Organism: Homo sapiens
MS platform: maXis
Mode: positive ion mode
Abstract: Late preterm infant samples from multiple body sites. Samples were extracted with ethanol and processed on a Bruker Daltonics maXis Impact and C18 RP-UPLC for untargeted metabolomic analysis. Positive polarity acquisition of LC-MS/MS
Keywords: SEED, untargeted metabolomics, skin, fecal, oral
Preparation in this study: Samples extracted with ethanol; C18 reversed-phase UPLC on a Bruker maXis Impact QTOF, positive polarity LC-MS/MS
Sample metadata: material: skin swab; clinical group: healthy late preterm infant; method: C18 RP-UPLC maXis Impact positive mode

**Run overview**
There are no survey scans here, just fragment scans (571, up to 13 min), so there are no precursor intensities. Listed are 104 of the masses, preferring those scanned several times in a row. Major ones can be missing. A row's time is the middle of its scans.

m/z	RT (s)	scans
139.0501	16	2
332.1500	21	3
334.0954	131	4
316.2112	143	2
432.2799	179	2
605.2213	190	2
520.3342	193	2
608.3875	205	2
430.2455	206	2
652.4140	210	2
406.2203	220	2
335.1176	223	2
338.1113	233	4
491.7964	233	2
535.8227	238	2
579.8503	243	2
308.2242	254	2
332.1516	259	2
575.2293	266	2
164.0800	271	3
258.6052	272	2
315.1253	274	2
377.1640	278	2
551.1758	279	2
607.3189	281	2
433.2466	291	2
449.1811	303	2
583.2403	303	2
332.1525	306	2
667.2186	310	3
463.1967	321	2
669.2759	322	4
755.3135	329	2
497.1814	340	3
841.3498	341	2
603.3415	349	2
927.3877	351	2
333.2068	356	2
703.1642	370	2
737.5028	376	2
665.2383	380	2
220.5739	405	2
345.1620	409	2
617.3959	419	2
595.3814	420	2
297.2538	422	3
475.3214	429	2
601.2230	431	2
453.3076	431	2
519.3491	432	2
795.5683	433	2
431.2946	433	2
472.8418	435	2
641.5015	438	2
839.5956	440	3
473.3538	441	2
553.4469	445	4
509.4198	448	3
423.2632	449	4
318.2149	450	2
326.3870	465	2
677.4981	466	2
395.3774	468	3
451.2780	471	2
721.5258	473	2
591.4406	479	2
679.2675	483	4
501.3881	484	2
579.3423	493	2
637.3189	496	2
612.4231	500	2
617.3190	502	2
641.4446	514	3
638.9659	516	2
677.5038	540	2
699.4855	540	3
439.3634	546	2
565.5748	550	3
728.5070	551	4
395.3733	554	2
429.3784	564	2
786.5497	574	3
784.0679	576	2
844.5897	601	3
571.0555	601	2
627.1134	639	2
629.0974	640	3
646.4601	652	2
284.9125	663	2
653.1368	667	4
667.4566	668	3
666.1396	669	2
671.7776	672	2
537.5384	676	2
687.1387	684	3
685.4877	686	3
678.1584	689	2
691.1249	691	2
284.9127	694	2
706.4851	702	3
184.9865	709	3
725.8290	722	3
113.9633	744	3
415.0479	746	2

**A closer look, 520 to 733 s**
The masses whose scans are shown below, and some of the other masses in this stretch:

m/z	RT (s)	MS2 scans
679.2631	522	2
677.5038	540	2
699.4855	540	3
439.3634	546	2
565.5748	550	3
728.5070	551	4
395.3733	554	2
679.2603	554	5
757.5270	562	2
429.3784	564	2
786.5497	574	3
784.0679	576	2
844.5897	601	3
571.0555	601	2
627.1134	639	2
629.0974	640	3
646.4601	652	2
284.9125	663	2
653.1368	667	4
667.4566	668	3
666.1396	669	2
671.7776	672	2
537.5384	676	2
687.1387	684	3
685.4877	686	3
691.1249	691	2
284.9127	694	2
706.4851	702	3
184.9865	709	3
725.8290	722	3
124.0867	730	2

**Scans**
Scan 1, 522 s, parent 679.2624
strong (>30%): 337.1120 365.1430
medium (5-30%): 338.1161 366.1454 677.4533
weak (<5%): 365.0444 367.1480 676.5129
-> Tentative formulas, best first: C33H43O15+ 0.30.

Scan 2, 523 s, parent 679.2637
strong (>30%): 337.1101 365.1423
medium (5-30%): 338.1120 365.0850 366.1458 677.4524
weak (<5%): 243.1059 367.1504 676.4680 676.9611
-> Tentative formulas, best first: C33H43O15+ 0.20.

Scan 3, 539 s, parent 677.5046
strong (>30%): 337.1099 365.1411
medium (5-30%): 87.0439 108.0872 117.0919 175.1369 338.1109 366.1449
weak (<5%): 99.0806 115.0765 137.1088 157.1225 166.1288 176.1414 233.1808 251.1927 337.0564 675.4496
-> Tentative composition C37H70N2NaO7+. This scan alone may not settle the call.

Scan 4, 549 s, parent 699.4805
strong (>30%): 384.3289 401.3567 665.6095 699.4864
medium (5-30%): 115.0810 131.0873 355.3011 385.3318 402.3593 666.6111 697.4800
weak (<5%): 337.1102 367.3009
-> Tentatively the lipid PC 30:4 (C38H68NO8P, [M+H]+). The selected precursor is its M+1 isotope peak.

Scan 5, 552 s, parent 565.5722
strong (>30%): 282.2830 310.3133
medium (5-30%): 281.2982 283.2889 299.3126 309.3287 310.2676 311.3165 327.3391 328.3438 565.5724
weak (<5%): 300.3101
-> Fragments: 327.3391 C20H43N2O+, 310.3133 C20H40NO+, 309.3287 C20H41N2+, 282.2830 C18H36NO+. [M+H]+ of C36H72N2O2; probably N-[2-(hexadecanoylamino)ethyl]octadecanamide, CCCCCCCCCCCCCCCCCC(=O)NCCNC(=O)CCCCCCCCCCCCCCC or a near isomer.

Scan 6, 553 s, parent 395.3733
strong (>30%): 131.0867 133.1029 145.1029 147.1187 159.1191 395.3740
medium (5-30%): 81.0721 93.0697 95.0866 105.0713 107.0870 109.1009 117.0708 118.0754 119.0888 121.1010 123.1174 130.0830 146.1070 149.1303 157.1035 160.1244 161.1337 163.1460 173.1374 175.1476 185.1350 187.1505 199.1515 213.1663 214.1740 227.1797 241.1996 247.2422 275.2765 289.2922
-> Low-mass fragments fit 107.0870 C8H11+, 95.0866 C7H11+.

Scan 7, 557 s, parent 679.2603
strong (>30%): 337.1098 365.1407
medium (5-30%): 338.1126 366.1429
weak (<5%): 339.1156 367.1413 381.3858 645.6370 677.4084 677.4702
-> Tentative formulas, best first: C33H43O15+ 0.45.

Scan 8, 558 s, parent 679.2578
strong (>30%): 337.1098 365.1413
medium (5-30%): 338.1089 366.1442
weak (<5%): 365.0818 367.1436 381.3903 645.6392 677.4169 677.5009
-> Tentative formulas, best first: C33H43O15+ 0.24; C31H44NaO15+ 0.09.

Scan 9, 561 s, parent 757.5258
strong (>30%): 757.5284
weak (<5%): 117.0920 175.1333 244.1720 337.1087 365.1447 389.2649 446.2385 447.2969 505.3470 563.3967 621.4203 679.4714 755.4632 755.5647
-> Tentative composition C42H75N2NaO6P+. This ion alone may not settle the call.

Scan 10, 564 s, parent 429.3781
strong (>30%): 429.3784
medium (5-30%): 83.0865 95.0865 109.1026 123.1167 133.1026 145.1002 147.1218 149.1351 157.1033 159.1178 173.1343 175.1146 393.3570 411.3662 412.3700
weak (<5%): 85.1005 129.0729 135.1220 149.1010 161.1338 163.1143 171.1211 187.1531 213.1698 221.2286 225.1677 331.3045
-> Neutral losses: H2O to 411.3662, 2 H2O to 393.3570. Fragments: 411.3662 C29H47O+, 393.3570 C29H45+, 157.1033 C12H13+, 123.1167 C9H15+, 109.1026 C8H13+, 95.0865 C7H11+. Tentatively CCC(CCC(C)C1CCC2C3C(=O)C=C4CC(O)CCC4(C)C3CCC12C)C(C)C or a related isomer (C29H48O2, [M+H]+). Likely class: Steroids and steroid derivatives.
Candidates for C29H48O2 [M+H]+, with the chance of each: CCC(CCC(C)C1CCC2C3C(=O)C=C4CC(O)CCC4(C)C3CCC12C)C(C)C: 0.35; CCC(CCC(C)C1CCC2C3C(C=O)=C4CC(O)CCC4(C)C3CCC12C)C(C)C: 0.07; Stigmastane-3,6-dione, CCC(CCC(C)C1CCC2C3CC(=O)C4CC(=O)CCC4(C)C3CCC12C)C(C)C: 0.05; something else: 0.53

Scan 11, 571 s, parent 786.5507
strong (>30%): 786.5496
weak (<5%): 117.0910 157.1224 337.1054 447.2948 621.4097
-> Tentative composition C44H78NNaO7P+. This ion alone may not settle the call.

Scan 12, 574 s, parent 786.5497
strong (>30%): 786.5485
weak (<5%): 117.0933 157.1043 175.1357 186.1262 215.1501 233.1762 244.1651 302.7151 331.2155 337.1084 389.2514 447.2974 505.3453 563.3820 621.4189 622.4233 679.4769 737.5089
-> Tentatively the lipid PC O-36:6 (C44H78NO7P, [M+Na]+). This ion alone may not settle the call.

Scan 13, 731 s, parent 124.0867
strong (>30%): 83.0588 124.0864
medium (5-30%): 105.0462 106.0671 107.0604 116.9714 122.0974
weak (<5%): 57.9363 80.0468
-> Fragments: 107.0604 C6H7N2+, 83.0588 C4H7N2+. Ion formula C6H10N3+; adduct and structure open.

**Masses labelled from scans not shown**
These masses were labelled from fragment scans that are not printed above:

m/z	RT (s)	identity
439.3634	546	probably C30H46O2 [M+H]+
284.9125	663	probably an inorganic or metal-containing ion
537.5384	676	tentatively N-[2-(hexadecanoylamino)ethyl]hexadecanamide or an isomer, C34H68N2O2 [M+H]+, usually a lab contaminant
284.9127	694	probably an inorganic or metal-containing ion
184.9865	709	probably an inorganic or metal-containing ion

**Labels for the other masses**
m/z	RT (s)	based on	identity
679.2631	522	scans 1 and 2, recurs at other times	no label (perhaps background, or a peak's tail)
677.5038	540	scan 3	tentatively C37H70N2NaO7+
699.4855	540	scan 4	perhaps an isotope peak of C38H69NO8P+
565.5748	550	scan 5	likely N-[2-(hexadecanoylamino)ethyl]octadecanamide or an isomer, C36H72N2O2 [M+H]+, usually a lab contaminant
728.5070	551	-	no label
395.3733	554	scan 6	no label
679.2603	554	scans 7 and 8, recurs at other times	no label (perhaps background, or a peak's tail)
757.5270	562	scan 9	tentatively C42H75N2NaO6P+
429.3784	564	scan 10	tentatively CCC(CCC(C)C1CCC2C3C(=O)C=C4CC(O)CCC4(C)C3CCC12C)C(C)C or an isomer, C29H48O2 [M+H]+
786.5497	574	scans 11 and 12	tentatively PC O-36:6, C44H78NO7P [M+Na]+
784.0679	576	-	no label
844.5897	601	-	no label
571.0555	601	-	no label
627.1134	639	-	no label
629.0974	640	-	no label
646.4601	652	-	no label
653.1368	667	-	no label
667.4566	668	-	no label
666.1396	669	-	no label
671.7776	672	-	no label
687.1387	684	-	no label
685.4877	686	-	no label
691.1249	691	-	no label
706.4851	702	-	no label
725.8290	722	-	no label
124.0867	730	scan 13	C6H10N3+